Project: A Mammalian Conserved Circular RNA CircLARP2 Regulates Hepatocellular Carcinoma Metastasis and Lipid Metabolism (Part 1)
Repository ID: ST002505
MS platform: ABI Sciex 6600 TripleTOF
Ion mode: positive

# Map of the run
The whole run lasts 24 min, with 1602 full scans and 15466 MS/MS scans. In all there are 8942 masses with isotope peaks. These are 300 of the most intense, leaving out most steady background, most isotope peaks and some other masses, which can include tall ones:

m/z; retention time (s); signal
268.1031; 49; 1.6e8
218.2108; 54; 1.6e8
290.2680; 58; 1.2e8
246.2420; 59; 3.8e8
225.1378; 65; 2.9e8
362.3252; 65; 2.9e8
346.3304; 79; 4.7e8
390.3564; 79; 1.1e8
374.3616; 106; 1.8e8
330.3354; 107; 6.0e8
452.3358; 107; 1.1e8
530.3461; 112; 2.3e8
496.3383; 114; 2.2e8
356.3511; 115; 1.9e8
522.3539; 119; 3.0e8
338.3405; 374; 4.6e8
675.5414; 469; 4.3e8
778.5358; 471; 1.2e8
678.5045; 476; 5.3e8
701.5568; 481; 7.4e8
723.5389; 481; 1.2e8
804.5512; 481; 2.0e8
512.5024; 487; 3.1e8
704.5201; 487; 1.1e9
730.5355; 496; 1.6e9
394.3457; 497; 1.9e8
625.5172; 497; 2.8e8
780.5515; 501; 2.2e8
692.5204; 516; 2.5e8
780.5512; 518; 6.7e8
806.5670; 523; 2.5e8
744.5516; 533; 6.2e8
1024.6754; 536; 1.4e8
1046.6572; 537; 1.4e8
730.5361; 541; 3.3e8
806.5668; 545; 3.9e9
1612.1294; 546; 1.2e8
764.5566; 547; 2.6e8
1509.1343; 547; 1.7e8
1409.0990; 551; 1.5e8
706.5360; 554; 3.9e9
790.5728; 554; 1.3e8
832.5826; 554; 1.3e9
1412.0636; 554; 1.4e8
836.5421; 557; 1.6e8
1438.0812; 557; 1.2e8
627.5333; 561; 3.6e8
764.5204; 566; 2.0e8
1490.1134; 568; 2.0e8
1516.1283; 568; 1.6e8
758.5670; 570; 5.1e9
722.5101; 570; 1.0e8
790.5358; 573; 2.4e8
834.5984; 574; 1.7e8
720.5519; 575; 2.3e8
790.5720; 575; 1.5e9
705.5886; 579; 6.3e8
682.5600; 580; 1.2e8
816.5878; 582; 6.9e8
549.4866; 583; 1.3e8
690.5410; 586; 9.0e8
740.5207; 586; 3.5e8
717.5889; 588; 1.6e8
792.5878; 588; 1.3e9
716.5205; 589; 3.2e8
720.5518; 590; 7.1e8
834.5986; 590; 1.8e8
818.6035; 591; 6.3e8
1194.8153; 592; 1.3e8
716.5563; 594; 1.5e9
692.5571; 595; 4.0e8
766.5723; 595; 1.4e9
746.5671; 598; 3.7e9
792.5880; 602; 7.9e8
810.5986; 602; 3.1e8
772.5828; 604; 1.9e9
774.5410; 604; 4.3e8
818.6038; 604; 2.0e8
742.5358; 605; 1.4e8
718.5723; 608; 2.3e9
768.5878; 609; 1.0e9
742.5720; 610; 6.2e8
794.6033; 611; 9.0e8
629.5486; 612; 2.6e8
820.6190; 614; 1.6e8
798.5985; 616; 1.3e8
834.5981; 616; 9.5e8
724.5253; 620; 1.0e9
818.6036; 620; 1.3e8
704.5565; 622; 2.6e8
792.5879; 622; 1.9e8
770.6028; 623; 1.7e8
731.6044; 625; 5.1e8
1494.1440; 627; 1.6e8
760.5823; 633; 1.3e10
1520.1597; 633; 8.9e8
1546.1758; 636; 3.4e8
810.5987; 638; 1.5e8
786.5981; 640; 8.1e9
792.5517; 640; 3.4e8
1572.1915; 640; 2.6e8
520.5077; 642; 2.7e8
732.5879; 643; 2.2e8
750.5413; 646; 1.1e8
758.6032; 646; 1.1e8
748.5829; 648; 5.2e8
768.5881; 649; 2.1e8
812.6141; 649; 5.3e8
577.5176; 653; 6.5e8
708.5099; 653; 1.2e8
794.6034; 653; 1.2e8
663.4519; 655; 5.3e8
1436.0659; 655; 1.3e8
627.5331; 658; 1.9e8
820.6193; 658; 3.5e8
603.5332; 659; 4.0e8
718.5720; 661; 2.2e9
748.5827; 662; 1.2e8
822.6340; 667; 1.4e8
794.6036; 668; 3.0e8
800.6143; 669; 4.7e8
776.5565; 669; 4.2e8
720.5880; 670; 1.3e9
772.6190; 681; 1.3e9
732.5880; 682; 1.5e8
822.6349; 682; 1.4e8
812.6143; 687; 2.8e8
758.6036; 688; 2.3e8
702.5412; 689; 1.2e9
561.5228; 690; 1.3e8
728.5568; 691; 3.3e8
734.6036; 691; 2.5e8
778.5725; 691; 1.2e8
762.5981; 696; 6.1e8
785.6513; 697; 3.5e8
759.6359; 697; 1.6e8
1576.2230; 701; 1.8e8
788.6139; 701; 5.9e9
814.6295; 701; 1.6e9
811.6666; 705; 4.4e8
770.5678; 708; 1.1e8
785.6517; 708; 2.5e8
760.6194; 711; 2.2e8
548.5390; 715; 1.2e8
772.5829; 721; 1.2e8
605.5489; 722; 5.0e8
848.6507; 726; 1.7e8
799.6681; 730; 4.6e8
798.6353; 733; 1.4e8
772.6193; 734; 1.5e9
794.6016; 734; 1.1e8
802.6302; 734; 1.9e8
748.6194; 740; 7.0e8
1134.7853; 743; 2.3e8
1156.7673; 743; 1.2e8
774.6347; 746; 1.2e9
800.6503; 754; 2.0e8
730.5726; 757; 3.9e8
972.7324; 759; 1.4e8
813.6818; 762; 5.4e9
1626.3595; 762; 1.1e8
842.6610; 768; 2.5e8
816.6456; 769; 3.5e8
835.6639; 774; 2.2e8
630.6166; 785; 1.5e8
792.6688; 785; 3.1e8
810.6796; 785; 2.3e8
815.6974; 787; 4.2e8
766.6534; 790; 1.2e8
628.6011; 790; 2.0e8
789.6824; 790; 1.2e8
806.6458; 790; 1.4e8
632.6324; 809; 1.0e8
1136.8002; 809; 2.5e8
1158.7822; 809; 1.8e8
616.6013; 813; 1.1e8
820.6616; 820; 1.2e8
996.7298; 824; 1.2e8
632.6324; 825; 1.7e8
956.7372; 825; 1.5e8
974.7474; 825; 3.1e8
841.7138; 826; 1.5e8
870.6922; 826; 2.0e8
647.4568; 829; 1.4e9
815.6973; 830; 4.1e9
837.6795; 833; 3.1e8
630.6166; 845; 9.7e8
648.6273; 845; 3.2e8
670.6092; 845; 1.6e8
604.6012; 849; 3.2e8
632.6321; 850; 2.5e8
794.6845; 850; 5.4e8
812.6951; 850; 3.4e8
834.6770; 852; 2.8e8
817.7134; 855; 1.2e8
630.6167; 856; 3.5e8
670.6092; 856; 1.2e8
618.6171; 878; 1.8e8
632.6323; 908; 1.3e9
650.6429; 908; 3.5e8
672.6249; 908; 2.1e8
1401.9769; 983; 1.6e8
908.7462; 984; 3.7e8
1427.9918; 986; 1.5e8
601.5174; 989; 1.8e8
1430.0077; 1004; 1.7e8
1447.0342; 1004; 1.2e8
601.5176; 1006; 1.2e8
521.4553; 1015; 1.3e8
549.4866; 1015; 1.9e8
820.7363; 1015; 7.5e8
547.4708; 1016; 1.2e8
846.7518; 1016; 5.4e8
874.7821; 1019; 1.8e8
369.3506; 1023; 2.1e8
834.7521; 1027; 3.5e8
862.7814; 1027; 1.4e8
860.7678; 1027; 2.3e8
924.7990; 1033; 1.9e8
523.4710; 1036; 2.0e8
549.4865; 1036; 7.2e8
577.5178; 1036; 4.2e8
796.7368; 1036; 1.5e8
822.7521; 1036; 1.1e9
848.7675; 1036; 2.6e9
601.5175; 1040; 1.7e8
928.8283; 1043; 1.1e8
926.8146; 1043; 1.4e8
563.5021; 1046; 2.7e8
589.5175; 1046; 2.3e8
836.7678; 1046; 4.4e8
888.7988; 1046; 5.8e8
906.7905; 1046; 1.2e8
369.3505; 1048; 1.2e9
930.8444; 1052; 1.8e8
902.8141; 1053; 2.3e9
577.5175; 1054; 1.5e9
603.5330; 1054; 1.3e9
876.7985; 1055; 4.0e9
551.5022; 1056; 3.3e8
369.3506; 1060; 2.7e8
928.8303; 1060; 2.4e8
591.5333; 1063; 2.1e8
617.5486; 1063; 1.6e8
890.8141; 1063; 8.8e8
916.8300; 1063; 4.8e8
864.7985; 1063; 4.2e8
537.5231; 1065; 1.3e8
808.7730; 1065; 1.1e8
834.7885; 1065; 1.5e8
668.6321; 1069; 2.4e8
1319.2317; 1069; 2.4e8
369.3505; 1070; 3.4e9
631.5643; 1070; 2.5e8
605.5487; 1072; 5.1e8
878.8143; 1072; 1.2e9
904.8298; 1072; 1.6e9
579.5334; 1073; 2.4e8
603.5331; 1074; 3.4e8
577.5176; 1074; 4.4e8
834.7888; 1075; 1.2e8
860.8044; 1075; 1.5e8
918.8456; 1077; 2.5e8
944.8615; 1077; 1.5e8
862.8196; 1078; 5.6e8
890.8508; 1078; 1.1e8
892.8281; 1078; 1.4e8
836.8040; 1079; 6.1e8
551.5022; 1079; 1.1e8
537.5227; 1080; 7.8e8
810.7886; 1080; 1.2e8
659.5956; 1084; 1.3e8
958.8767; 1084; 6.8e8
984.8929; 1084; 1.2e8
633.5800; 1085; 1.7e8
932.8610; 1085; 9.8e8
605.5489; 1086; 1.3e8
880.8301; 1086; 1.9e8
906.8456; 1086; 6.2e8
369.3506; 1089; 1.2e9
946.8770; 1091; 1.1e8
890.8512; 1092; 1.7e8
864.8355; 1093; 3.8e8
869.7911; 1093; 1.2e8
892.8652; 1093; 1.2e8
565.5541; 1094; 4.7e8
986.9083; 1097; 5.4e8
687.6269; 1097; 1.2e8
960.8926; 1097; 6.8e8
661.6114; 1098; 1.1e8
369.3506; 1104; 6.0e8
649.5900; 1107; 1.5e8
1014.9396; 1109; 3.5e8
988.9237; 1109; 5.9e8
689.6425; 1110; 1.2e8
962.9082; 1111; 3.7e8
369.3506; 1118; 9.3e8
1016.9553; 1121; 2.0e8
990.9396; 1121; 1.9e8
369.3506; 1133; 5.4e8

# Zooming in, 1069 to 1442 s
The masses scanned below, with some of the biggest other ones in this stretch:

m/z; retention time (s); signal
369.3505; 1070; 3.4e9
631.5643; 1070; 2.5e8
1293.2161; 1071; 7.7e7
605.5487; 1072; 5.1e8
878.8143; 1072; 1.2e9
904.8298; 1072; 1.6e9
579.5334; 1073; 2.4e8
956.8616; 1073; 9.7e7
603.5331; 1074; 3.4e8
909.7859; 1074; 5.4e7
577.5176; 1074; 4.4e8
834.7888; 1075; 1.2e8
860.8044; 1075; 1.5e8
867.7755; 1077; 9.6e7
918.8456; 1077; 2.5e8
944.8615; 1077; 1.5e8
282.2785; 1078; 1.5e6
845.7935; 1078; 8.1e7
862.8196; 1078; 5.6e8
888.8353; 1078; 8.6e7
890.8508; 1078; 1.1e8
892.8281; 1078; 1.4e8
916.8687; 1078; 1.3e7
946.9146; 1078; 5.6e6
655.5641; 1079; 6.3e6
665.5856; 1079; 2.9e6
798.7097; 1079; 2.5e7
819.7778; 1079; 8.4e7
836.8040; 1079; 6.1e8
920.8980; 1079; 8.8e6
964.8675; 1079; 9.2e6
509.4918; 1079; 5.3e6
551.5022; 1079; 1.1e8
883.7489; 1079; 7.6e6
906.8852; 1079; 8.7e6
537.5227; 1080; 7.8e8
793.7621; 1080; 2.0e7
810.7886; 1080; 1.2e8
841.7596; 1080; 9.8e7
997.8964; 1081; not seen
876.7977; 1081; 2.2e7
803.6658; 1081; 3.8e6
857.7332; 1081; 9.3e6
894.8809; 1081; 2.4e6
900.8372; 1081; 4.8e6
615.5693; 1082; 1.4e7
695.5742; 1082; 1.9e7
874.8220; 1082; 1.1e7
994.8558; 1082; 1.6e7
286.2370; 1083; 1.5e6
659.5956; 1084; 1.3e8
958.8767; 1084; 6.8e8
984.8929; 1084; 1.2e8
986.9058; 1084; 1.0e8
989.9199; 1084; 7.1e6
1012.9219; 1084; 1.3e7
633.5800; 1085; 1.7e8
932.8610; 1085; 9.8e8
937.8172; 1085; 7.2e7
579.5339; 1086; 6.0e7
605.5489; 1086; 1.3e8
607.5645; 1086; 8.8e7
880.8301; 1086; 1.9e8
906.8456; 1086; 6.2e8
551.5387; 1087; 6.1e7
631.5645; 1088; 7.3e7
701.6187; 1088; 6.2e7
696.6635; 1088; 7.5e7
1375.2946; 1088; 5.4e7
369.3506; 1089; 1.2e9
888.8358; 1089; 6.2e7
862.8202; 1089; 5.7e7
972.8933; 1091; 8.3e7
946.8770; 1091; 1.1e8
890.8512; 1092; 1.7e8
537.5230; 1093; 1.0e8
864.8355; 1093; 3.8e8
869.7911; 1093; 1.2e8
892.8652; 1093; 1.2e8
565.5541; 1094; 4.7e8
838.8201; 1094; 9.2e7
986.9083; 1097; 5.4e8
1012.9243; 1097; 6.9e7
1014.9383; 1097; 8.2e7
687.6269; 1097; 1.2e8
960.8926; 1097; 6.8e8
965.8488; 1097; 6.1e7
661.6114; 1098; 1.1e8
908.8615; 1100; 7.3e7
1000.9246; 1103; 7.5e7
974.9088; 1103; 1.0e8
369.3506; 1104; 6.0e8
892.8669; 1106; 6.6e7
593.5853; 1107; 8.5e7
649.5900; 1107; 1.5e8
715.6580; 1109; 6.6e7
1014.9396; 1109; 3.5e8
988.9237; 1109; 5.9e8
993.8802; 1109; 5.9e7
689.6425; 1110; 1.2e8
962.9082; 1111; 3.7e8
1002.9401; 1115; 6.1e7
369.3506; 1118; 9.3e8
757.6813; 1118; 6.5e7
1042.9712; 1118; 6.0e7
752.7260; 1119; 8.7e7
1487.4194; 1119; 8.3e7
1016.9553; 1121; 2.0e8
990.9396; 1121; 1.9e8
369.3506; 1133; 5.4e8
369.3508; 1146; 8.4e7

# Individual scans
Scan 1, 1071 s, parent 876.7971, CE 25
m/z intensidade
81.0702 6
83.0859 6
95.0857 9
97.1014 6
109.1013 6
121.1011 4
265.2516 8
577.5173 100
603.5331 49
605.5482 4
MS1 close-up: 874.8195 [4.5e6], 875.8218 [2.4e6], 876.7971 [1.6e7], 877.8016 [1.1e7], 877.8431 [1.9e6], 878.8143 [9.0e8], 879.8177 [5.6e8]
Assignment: Lipid: TG 52:2 (C55H102O6, [M+NH4]+).
Fragment ions:
  81.0702: C6H9+
  83.0859: C6H11+
  95.0857: C7H11+
  97.1014: C7H13+
  109.1013: C8H13+
  121.1011: C9H13+
  603.5331: C39H71O4+

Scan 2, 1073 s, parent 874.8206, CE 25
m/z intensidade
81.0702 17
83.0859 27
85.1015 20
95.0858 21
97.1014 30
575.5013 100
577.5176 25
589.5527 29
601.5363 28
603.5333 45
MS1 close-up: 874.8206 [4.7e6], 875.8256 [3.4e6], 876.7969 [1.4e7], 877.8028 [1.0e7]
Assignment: Tentative composition C56H108NO5+. A better scan would help confirm this.
Fragment ions:
  81.0702: C6H9+
  83.0859: C6H11+
  85.1015: C6H13+
  95.0858: C7H11+
  97.1014: C7H13+
  577.5176: C37H69O4+
  603.5333: C39H71O4+

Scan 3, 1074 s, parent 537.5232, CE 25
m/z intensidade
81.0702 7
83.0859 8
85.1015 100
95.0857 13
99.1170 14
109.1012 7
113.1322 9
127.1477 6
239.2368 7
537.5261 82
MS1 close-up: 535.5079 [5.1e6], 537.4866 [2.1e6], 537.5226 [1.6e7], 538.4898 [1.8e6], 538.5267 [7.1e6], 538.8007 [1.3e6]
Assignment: Formula only (level 4): ion C35H69O3+; adduct uncertain.
Fragment ions:
  81.0702: C6H9+
  83.0859: C6H11+
  85.1015: C6H13+
  95.0857: C7H11+
  99.1170: C7H15+
  109.1012: C8H13+
  113.1322: C8H17+
  127.1477: C9H19+
  239.2368: C16H31O+
  537.5261: C35H69O3+ (precursor)

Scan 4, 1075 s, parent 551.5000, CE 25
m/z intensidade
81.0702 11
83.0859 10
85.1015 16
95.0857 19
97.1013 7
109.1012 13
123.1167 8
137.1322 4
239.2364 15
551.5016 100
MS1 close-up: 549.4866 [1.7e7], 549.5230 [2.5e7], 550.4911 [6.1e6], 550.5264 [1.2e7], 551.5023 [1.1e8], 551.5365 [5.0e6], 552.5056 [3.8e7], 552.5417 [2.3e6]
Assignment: The ion is C35H67O4+. Likely class: Glycerolipids.
Fragment ions:
  81.0702: C6H9+
  83.0859: C6H11+
  85.1015: C6H13+
  95.0857: C7H11+
  97.1013: C7H13+
  109.1012: C8H13+
  123.1167: C9H15+
  137.1322: C10H17+
  239.2364: C16H31O+
  551.5016: C35H67O4+ (precursor)

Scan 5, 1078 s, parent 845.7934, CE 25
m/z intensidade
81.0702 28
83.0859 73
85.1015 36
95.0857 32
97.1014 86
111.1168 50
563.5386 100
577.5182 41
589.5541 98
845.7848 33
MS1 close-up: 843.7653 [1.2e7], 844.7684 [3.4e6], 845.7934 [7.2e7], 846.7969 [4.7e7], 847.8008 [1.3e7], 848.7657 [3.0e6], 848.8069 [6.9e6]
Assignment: C55H105O5+; most likely C55H104O5 as [M+H]+. No structure assigned.
Fragment ions:
  81.0702: C6H9+
  83.0859: C6H11+
  85.1015: C6H13+
  95.0857: C7H11+
  97.1014: C7H13+
  111.1168: C8H15+
  563.5386: C37H71O3+
  577.5182: C37H69O4+
  589.5541: C39H73O3+

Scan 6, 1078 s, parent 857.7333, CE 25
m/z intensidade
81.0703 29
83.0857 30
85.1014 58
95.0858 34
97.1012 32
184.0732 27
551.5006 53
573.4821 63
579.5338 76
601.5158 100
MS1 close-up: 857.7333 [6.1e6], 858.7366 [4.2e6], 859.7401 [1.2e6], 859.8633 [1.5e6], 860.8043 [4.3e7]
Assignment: The ion is C53H102KO5+. Likely class: Glycerolipids. This ion alone may not settle the call.
Fragment ions:
  81.0703: C6H9+
  83.0857: C6H11+
  85.1014: C6H13+
  95.0858: C7H11+
  97.1012: C7H13+
  579.5338: C37H71O4+

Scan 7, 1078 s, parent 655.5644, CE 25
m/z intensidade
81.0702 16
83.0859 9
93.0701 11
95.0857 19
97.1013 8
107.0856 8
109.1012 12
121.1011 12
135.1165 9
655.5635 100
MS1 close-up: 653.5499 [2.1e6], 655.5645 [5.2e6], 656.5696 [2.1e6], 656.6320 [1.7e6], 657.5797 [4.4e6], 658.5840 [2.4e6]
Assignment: Tentative composition C43H75O4+. Likely class: Glycerolipids.
Fragment ions:
  81.0702: C6H9+
  83.0859: C6H11+
  93.0701: C7H9+
  95.0857: C7H11+
  97.1013: C7H13+
  107.0856: C8H11+
  109.1012: C8H13+
  121.1011: C9H13+
  135.1165: C10H15+
  655.5635: C43H75O4+ (precursor)

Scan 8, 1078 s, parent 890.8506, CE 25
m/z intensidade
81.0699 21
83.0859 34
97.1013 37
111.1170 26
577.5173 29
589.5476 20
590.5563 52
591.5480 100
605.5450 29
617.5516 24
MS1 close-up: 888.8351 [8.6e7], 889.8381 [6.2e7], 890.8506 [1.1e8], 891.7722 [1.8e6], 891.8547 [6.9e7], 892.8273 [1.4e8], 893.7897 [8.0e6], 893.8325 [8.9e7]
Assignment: Tentative composition C57H112NO5+.

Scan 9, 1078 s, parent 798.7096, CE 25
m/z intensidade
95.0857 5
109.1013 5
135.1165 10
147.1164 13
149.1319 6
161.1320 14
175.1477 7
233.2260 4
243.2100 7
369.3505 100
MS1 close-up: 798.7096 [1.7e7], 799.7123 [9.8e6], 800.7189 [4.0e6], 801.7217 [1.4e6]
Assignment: Likely the lipid CE 28:6 (C55H88O2, [M+NH4]+).
Fragment ions:
  95.0857: C7H11+
  109.1013: C8H13+
  135.1165: C10H15+
  147.1164: C11H15+
  149.1319: C11H17+
  161.1320: C12H17+
  175.1477: C13H19+
  233.2260: C17H29+
  243.2100: C18H27+
  369.3505: C27H45+

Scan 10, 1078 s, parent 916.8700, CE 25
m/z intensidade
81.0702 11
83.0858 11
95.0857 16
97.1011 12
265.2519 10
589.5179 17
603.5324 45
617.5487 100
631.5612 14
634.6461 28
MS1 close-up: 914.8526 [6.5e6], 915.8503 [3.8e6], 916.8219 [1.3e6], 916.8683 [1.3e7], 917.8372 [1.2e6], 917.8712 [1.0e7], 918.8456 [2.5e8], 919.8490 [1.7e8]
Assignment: By mass alone: 97.1011 C7H13+, 95.0857 C7H11+, 83.0858 C6H11+, 81.0702 C6H9+.

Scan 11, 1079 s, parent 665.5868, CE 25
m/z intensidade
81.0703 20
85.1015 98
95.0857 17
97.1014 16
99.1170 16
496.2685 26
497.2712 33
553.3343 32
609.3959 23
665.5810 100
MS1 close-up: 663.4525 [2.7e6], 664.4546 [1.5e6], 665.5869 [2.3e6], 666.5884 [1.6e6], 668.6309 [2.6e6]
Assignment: By mass alone: 99.1170 C7H15+, 97.1014 C7H13+, 95.0857 C7H11+, 85.1015 C6H13+, 81.0703 C6H9+.

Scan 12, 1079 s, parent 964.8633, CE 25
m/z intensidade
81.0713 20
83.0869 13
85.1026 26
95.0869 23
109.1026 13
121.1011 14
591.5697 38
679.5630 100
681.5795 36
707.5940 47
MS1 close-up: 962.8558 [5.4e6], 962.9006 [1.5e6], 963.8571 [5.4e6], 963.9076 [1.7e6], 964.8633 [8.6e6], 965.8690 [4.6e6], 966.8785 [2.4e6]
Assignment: By mass alone: 121.1011 C9H13+.

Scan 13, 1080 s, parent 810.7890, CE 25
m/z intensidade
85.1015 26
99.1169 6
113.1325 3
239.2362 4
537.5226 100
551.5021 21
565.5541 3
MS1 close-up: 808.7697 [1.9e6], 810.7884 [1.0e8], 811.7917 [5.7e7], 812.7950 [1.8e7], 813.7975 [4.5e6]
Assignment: [M+NH4]+ of TG O-48:0, C51H100O5; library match, given at the level the spectrum supports. Class: ether triacylglycerol.
Fragment ions:
  85.1015: C6H13+
  99.1169: C7H15+
  113.1325: C8H17+
  239.2362: C16H31O+
  537.5226: C35H69O3+
  565.5541: C37H73O3+

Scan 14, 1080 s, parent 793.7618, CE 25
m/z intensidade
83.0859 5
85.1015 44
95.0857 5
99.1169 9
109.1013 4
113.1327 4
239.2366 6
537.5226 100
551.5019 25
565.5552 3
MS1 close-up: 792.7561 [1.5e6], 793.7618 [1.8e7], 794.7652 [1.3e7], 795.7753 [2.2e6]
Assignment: Comes out with scan 13, and together they fit one molecule, C51H100O5, as [M+NH4]+ there and [M+H]+ here. So this ion is probably C51H101O5+.
Fragment ions:
  83.0859: C6H11+
  85.1015: C6H13+
  95.0857: C7H11+
  99.1169: C7H15+
  109.1013: C8H13+
  113.1327: C8H17+
  239.2366: C16H31O+
  537.5226: C35H69O3+
  551.5019: C35H67O4+

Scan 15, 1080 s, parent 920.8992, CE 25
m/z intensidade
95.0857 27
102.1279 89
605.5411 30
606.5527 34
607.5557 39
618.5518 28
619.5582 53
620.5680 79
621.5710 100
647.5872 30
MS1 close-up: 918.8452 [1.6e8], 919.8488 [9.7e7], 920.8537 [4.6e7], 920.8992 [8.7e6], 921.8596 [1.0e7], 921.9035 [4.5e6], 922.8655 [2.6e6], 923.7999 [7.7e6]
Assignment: By mass alone: 102.1279 C6H16N+, 95.0857 C7H11+. The spectrum may be mixed.

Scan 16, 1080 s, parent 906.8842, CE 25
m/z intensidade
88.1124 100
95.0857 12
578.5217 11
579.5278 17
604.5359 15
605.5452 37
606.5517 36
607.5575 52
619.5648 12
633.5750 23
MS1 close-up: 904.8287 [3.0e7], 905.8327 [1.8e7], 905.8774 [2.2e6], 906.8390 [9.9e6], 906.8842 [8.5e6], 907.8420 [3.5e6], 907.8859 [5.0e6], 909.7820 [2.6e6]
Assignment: By mass alone: 95.0857 C7H11+, 88.1124 C5H14N+. The spectrum may be mixed.

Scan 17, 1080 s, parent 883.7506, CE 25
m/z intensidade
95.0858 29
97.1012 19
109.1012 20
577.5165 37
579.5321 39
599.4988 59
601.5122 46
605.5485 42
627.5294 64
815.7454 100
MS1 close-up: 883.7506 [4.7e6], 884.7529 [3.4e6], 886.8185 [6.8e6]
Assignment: Comes out with scan 5, and together they fit one molecule, C55H104O5, as [M+H]+ there and [M+K]+ here. So this ion is probably C55H104KO5+.

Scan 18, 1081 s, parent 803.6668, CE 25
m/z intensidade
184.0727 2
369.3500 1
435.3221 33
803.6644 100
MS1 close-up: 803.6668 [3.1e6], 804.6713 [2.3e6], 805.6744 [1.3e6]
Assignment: Likely the lipid CE 28:6 (C55H88O2, [M+Na]+). This ion alone may not settle the call.
Fragment ions:
  435.3221: C28H44NaO2+
  803.6644: C55H88NaO2+ (precursor)

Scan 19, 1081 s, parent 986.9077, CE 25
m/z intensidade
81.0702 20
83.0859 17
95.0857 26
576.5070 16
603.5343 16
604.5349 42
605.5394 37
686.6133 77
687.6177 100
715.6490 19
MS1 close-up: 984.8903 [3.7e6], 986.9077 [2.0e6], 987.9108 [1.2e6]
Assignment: Tentative composition C63H120NO6+. This spectrum alone may not be enough to confirm it.
Fragment ions:
  81.0702: C6H9+
  83.0859: C6H11+
  95.0857: C7H11+
  603.5343: C39H71O4+
  605.5394: C38H71NO4+•
  687.6177: C44H81NO4+•
  715.6490: C46H85NO4+•

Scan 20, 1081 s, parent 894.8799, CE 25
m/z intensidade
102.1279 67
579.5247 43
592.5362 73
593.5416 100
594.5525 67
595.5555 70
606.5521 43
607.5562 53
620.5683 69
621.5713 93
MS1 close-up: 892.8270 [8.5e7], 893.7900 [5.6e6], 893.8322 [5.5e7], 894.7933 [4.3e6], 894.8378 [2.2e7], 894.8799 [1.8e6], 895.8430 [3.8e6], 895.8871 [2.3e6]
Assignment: By mass alone: 102.1279 C6H16N+. The spectrum may be mixed.

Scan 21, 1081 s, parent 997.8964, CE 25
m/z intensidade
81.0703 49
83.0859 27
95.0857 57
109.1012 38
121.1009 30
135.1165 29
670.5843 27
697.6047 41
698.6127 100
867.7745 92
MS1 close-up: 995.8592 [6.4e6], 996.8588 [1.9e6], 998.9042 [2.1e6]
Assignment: By mass alone: 135.1165 C10H15+, 121.1009 C9H13+, 109.1012 C8H13+, 95.0857 C7H11+, 83.0859 C6H11+, 81.0703 C6H9+.

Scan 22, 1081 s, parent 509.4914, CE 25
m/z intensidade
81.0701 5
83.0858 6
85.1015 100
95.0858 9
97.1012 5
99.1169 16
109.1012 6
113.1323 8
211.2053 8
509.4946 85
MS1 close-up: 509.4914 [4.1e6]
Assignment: Tentative composition C33H65O3+.
Fragment ions:
  81.0701: C6H9+
  83.0858: C6H11+
  85.1015: C6H13+
  95.0858: C7H11+
  97.1012: C7H13+
  99.1169: C7H15+
  109.1012: C8H13+
  113.1323: C8H17+
  211.2053: C14H27O+
  509.4946: C33H65O3+ (precursor)

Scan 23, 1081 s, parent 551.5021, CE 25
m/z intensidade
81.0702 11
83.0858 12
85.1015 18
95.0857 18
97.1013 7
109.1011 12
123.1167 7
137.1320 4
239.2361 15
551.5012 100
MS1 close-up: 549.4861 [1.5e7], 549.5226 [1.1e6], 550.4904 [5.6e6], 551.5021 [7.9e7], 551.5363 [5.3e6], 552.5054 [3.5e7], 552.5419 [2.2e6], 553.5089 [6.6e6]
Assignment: The ion is C35H67O4+. Likely class: Glycerolipids.
Fragment ions:
  81.0702: C6H9+
  83.0858: C6H11+
  85.1015: C6H13+
  95.0857: C7H11+
  97.1013: C7H13+
  109.1011: C8H13+
  123.1167: C9H15+
  137.1320: C10H17+
  239.2361: C16H31O+
  551.5012: C35H67O4+ (precursor)

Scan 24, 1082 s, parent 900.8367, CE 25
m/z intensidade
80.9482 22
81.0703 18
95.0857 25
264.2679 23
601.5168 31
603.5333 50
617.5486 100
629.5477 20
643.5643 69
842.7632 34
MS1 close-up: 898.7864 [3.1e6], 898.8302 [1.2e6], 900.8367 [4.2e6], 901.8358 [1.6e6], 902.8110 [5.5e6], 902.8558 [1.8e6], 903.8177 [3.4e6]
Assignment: By mass alone: 95.0857 C7H11+, 81.0703 C6H9+.

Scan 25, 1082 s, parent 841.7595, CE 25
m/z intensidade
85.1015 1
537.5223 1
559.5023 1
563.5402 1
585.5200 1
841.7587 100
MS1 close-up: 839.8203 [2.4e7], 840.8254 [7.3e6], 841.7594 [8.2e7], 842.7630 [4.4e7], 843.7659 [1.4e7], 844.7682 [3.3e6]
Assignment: Tentative composition C53H102NaO5+.

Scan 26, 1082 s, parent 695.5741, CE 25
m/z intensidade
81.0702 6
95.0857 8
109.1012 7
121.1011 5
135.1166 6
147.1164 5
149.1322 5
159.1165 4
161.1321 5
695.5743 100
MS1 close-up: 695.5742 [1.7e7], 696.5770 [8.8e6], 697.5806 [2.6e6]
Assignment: Tentative formulas, best first: C49H75O2+ 0.87. The first would be C49H74O2 as [M+H]+. Under C49H75O2+: fragment formulas: 161.1321 C12H17+, 159.1165 C12H15+, 149.1322 C11H17+, 147.1164 C11H15+, 135.1166 C10H15+, 121.1011 C9H13+, 109.1012 C8H13+, 95.0857 C7H11+, 81.0702 C6H9+.

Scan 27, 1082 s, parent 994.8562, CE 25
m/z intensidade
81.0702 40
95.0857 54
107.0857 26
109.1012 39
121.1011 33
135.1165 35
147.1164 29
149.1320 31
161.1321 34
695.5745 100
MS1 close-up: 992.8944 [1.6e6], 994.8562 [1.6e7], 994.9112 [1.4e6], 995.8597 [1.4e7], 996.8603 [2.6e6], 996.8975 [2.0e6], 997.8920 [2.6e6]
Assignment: By mass alone: 161.1321 C12H17+, 147.1164 C11H15+, 135.1165 C10H15+, 121.1011 C9H13+, 109.1012 C8H13+, 107.0857 C8H11+, 95.0857 C7H11+, 81.0702 C6H9+.

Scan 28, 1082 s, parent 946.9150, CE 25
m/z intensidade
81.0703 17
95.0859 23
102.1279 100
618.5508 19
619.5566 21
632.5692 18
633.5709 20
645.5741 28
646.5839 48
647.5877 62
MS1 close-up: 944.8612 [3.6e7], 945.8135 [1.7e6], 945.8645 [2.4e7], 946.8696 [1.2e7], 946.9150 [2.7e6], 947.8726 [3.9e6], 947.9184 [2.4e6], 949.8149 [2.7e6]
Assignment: Tentative composition C61H120NO5+. This spectrum alone may not be enough to confirm it. The spectrum may be mixed.

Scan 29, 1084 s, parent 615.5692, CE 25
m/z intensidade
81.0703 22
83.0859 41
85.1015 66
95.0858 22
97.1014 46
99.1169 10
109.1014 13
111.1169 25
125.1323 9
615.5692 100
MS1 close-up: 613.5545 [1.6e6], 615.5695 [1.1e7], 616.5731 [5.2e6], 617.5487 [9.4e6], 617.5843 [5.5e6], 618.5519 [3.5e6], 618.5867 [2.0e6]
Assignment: Tentative composition C41H75O3+.
Fragment ions:
  81.0703: C6H9+
  83.0859: C6H11+
  85.1015: C6H13+
  95.0858: C7H11+
  97.1014: C7H13+
  99.1169: C7H15+
  109.1014: C8H13+
  111.1169: C8H15+
  125.1323: C9H17+
  615.5692: C41H75O3+ (precursor)

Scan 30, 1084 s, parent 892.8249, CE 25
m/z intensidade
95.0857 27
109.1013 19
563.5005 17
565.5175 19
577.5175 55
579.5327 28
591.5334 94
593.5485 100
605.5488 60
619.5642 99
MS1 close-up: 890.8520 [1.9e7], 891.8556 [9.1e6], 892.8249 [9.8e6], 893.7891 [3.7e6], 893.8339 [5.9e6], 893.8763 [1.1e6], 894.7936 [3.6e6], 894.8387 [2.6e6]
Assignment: By mass alone: 109.1013 C8H13+, 95.0857 C7H11+.

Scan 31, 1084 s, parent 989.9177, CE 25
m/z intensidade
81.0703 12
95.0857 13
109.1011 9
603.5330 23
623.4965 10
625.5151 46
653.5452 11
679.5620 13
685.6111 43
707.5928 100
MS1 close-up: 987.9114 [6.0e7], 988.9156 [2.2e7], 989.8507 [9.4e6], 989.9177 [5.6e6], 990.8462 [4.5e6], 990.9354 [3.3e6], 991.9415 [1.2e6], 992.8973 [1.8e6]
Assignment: Tentative composition C62H121N2O6+. This ion alone may not settle the call. The spectrum may be mixed.
Fragment ions:
  81.0703: C6H9+
  95.0857: C7H11+
  109.1011: C8H13+
  603.5330: C39H71O4+
  625.5151: C36H69N2O6+
  653.5452: C38H73N2O6+
  679.5620: C40H75N2O6+
  685.6111: C40H81N2O6+
  707.5928: C42H79N2O6+

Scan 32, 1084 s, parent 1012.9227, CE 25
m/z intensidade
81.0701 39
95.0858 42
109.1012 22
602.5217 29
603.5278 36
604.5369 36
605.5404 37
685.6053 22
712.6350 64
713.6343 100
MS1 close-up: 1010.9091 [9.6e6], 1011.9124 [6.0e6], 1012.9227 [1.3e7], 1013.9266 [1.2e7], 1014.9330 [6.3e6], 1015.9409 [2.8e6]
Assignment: The ion is C65H122NO6+.

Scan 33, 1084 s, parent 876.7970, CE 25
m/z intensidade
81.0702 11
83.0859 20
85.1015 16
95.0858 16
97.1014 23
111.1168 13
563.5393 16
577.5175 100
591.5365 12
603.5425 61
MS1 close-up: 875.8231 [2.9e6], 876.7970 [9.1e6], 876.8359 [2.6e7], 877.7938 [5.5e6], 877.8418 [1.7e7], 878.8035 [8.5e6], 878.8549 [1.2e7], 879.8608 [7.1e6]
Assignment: Tentative composition C55H106NO6+. Likely class: Glycerolipids. The spectrum may be mixed.
Fragment ions:
  81.0702: C6H9+
  83.0859: C6H11+
  85.1015: C6H13+
  95.0858: C7H11+
  97.1014: C7H13+
  111.1168: C8H15+
  563.5393: C37H71O3+
  577.5175: C37H69O4+
  591.5365: C38H71O4+

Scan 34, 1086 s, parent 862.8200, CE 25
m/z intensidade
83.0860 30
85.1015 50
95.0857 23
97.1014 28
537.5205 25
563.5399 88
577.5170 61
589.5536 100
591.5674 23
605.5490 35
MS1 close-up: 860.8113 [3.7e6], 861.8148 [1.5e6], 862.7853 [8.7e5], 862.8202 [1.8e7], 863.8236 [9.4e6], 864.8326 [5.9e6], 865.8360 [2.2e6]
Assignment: Appears at about the same time as scan 5, and together they fit one molecule, C55H104O5, as [M+H]+ there and [M+NH4]+ here. That would make the ion C55H108NO5+.
Fragment ions:
  83.0860: C6H11+
  85.1015: C6H13+
  95.0857: C7H11+
  97.1014: C7H13+
  563.5399: C37H71O3+
  605.5490: C39H73O4+

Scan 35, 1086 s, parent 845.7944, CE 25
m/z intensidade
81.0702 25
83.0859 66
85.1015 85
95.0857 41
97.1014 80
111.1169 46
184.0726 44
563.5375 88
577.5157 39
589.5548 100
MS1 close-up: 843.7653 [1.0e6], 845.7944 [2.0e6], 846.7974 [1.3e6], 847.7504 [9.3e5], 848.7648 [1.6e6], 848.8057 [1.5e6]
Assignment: By mass alone: 111.1169 C8H15+, 97.1014 C7H13+, 95.0857 C7H11+, 85.1015 C6H13+, 83.0859 C6H11+, 81.0702 C6H9+.

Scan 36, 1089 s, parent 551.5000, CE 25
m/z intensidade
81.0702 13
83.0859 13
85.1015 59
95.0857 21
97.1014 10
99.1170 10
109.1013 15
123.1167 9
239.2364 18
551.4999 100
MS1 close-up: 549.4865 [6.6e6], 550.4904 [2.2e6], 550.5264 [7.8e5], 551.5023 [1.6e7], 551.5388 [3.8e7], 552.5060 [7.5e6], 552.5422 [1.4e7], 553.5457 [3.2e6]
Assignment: By mass alone: 123.1167 C9H15+, 109.1013 C8H13+, 99.1170 C7H15+, 97.1014 C7H13+, 95.0857 C7H11+, 85.1015 C6H13+, 83.0859 C6H11+, 81.0702 C6H9+. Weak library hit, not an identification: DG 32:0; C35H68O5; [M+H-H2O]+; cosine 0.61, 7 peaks. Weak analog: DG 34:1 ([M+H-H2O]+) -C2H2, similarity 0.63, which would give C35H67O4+. The spectrum may be mixed.

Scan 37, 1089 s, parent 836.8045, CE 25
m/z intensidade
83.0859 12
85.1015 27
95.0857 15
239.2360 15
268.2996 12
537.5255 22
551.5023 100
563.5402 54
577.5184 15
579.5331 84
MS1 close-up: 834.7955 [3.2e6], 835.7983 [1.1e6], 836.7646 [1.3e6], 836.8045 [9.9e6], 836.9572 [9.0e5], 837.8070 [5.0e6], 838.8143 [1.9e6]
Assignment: Elutes with scan 25, and the two masses fit one molecule, C53H102O5, as [M+Na]+ there and [M+NH4]+ here. So this ion is probably C53H106NO5+.
Fragment ions:
  83.0859: C6H11+
  85.1015: C6H13+
  95.0857: C7H11+
  239.2360: C16H31O+
  268.2996: C18H38N+
  537.5255: C35H69O3+
  551.5023: C35H67O4+
  563.5402: C37H71O3+
  579.5331: C37H71O4+

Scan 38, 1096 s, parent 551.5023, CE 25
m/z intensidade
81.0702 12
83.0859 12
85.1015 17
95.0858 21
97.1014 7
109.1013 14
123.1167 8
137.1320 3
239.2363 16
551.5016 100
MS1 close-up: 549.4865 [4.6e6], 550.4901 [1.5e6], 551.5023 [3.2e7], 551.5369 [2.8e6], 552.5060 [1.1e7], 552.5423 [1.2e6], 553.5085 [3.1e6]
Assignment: The ion is C35H67O4+. Likely class: Glycerolipids.
Fragment ions:
  81.0702: C6H9+
  83.0859: C6H11+
  85.1015: C6H13+
  95.0858: C7H11+
  97.1014: C7H13+
  109.1013: C8H13+
  123.1167: C9H15+
  137.1320: C10H17+
  239.2363: C16H31O+
  551.5016: C35H67O4+ (precursor)

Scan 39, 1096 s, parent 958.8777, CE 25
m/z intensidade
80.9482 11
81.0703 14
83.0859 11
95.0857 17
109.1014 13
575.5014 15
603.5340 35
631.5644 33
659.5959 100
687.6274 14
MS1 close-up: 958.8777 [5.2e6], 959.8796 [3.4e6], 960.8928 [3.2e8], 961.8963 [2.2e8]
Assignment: Lipid: TG 58:3 (C61H112O6, [M+NH4]+).
Fragment ions:
  81.0703: C6H9+
  83.0859: C6H11+
  95.0857: C7H11+
  109.1014: C8H13+
  603.5340: C39H71O4+
  631.5644: C41H75O4+
  659.5959: C43H79O4+
  687.6274: C45H83O4+

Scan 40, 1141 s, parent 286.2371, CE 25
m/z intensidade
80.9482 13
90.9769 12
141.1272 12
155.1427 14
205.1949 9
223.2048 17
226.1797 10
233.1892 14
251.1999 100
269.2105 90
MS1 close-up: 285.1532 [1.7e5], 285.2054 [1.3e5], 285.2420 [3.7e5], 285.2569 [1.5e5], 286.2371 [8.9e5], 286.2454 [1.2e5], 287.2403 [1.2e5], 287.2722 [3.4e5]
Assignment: C16H32NO3+; most likely C16H28O3 as [M+NH4]+. No structure assigned.
Fragment ions:
  141.1272: C9H17O+ (C7H15NO2 lost)
  155.1427: C10H19O+ (C6H13NO2 lost)
  205.1949: C15H25+
  223.2048: C15H27O+ (CH5NO2 lost)
  226.1797: C13H24NO2+ (C3H8O lost)
  233.1892: C16H25O+ (2 H2O + NH3 lost)
  251.1999: C16H27O2+ (H2O + NH3 lost)
  269.2105: C16H29O3+ (NH3 lost)

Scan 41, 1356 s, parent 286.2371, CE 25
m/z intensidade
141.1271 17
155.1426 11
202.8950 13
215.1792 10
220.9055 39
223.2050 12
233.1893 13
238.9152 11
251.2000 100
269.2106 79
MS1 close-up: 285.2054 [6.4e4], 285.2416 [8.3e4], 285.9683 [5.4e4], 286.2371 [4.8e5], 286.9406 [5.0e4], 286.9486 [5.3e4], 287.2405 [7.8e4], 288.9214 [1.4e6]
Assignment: C16H32NO3+; most likely C16H28O3 as [M+NH4]+. No structure assigned.
Fragment ions:
  141.1271: C9H17O+ (C7H15NO2 lost)
  155.1426: C10H19O+ (C6H13NO2 lost)
  215.1792: C16H23+
  223.2050: C15H27O+ (CH5NO2 lost)
  233.1893: C16H25O+ (2 H2O + NH3 lost)
  251.2000: C16H27O2+ (H2O + NH3 lost)
  269.2106: C16H29O3+ (NH3 lost)

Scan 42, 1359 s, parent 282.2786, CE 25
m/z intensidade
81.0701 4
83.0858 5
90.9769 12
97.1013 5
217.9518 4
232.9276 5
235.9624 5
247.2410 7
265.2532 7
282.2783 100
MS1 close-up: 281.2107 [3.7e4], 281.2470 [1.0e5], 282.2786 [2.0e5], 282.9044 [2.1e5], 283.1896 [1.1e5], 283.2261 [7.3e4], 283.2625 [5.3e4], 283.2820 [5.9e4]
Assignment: Tentative composition C18H36NO+.

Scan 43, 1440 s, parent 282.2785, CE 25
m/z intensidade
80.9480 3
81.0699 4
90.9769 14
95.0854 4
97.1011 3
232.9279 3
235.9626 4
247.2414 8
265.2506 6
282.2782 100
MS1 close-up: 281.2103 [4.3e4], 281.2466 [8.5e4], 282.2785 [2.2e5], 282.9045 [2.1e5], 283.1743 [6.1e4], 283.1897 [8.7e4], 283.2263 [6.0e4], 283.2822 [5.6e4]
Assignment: The ion is C18H36NO+.

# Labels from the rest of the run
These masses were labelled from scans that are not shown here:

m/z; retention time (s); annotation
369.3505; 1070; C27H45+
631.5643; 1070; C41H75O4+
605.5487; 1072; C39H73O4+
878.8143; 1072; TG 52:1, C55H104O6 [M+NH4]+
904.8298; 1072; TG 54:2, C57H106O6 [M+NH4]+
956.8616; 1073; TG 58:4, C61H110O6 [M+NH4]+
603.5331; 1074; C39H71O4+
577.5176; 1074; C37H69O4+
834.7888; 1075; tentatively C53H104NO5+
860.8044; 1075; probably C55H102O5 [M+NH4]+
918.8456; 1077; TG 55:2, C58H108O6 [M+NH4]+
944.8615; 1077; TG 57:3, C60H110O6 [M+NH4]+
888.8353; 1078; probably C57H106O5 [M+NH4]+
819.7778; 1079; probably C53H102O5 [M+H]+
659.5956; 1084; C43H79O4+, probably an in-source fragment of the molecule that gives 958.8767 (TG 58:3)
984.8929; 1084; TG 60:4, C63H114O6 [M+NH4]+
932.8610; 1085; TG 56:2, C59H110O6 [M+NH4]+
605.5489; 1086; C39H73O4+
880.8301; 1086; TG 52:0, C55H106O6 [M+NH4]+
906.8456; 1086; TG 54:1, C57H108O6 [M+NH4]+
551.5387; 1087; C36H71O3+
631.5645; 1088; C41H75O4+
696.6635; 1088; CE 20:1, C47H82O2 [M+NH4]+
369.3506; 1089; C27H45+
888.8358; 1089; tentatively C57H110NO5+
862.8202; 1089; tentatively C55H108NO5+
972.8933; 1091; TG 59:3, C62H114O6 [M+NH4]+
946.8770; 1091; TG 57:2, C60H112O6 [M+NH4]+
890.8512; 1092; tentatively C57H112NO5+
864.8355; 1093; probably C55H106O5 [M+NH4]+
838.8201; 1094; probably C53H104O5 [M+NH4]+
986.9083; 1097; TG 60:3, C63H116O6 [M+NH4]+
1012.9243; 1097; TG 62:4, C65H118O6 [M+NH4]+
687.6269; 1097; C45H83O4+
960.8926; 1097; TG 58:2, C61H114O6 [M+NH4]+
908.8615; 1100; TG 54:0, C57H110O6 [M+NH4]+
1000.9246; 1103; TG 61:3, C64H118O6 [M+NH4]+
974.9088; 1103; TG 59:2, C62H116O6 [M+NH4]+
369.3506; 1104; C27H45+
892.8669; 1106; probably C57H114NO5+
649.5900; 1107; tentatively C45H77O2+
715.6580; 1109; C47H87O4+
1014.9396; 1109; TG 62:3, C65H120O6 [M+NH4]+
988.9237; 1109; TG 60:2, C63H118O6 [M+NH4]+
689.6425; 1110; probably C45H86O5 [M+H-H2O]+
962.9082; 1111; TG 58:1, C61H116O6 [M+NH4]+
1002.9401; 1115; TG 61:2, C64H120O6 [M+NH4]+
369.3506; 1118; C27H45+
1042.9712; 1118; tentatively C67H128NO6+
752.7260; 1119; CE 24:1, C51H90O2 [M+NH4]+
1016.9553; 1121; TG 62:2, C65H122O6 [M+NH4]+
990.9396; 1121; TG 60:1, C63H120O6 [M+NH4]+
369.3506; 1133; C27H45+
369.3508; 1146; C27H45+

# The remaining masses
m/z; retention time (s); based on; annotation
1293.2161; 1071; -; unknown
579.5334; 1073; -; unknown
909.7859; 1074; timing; probably [M+Na]+ of the molecule that gives 904.8298 (TG 54:2)
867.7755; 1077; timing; probably [M+Na]+ of the molecule that gives 845.7935 (C55H104O5)
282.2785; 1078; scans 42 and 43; tentatively C18H36NO+
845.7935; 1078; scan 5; probably C55H104O5 [M+H]+
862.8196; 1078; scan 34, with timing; probably [M+NH4]+ of the molecule that gives 845.7935 (C55H104O5)
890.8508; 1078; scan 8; tentatively C57H112NO5+
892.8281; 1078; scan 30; unknown
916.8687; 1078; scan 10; unknown
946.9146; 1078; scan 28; tentatively C61H120NO5+ (the spectrum may be mixed)
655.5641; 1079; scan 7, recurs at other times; tentatively C43H75O4+ (perhaps background, or a peak's tail)
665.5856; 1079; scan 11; unknown
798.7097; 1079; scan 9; likely CE 28:6, C55H88O2 [M+NH4]+
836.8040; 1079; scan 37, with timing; probably [M+NH4]+ of the molecule that gives 819.7778 (C53H102O5)
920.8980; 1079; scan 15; unknown
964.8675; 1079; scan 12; unknown
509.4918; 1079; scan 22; tentatively C33H65O3+
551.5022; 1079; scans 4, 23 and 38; C35H67O4+
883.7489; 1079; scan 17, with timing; probably [M+K]+ of the molecule that gives 845.7935 (C55H104O5)
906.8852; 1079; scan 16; unknown
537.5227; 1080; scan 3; C35H69O3+
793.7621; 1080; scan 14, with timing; probably [M+H]+ of the molecule that gives 810.7886 (putatively TG O-48:0)
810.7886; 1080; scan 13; putatively TG O-48:0, C51H100O5 [M+NH4]+
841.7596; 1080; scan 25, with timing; probably [M+Na]+ of the molecule that gives 819.7778 (C53H102O5)
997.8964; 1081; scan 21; unknown
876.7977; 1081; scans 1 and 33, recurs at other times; TG 52:2, C55H102O6 [M+NH4]+ (perhaps background, or a peak's tail)
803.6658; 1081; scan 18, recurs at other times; likely CE 28:6, C55H88O2 [M+Na]+ (perhaps background, or a peak's tail)
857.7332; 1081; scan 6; probably C53H102KO5+
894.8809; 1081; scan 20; unknown
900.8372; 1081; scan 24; unknown
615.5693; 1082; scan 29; tentatively C41H75O3+
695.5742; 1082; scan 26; unknown
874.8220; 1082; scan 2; tentatively C56H108NO5+
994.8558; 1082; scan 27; unknown
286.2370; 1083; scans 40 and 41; probably C16H28O3 [M+NH4]+
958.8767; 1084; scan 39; TG 58:3, C61H112O6 [M+NH4]+
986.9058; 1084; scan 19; tentatively C63H120NO6+
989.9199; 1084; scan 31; tentatively C62H121N2O6+ (the spectrum may be mixed)
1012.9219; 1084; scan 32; probably C65H122NO6+
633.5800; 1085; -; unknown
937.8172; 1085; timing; probably [M+Na]+ of the molecule that gives 932.8610 (TG 56:2)
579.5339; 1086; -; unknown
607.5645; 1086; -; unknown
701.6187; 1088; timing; probably [M+Na]+ of the molecule that gives 696.6635 (CE 20:1)
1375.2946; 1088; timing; probably [2M+NH4]+ of the molecule that gives 696.6635 (CE 20:1)
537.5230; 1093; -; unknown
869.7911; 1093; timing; probably [M+Na]+ of the molecule that gives 864.8355 (C55H106O5)
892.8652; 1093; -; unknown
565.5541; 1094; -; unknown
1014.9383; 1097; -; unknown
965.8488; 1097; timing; probably [M+Na]+ of the molecule that gives 960.8926 (TG 58:2)
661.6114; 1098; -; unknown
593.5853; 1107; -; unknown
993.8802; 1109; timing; probably [M+Na]+ of the molecule that gives 988.9237 (TG 60:2)
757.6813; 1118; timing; probably [M+Na]+ of the molecule that gives 752.7260 (CE 24:1)
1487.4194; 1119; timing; probably [2M+NH4]+ of the molecule that gives 752.7260 (CE 24:1)

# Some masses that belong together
- At 1072 s, 2 masses probably come from one molecule, TG 54:2 (C57H106O6): 904.8298 [M+NH4]+ and 909.7859 [M+Na]+.
- At 1078 s, 4 masses probably come from one molecule, C55H104O5: 845.7935 [M+H]+, 867.7755 [M+Na]+, 862.8196 [M+NH4]+ and 883.7489 [M+K]+.
- At 1079 s, 3 masses probably come from one molecule, C53H102O5: 819.7778 [M+H]+, 841.7596 [M+Na]+ and 836.8040 [M+NH4]+.
- At 1080 s, 2 masses probably come from one molecule, putatively TG O-48:0 (C51H100O5): 810.7886 [M+NH4]+ and 793.7621 [M+H]+.
- At 1084 s, 2 masses probably come from one molecule, TG 58:3 (C61H112O6): 958.8767 [M+NH4]+ and 659.5956 fragment.
- At 1085 s, 2 masses probably come from one molecule, TG 56:2 (C59H110O6): 932.8610 [M+NH4]+ and 937.8172 [M+Na]+.
- At 1088 s, 3 masses probably come from one molecule, CE 20:1 (C47H82O2): 696.6635 [M+NH4]+, 701.6187 [M+Na]+ and 1375.2946 [2M+NH4]+.
- At 1093 s, 2 masses probably come from one molecule, C55H106O5: 864.8355 [M+NH4]+ and 869.7911 [M+Na]+.
- At 1097 s, 2 masses probably come from one molecule, TG 58:2 (C61H114O6): 960.8926 [M+NH4]+ and 965.8488 [M+Na]+.
- At 1109 s, 2 masses probably come from one molecule, TG 60:2 (C63H118O6): 988.9237 [M+NH4]+ and 993.8802 [M+Na]+.
- At 1119 s, 3 masses probably come from one molecule, CE 24:1 (C51H90O2): 752.7260 [M+NH4]+, 757.6813 [M+Na]+ and 1487.4194 [2M+NH4]+.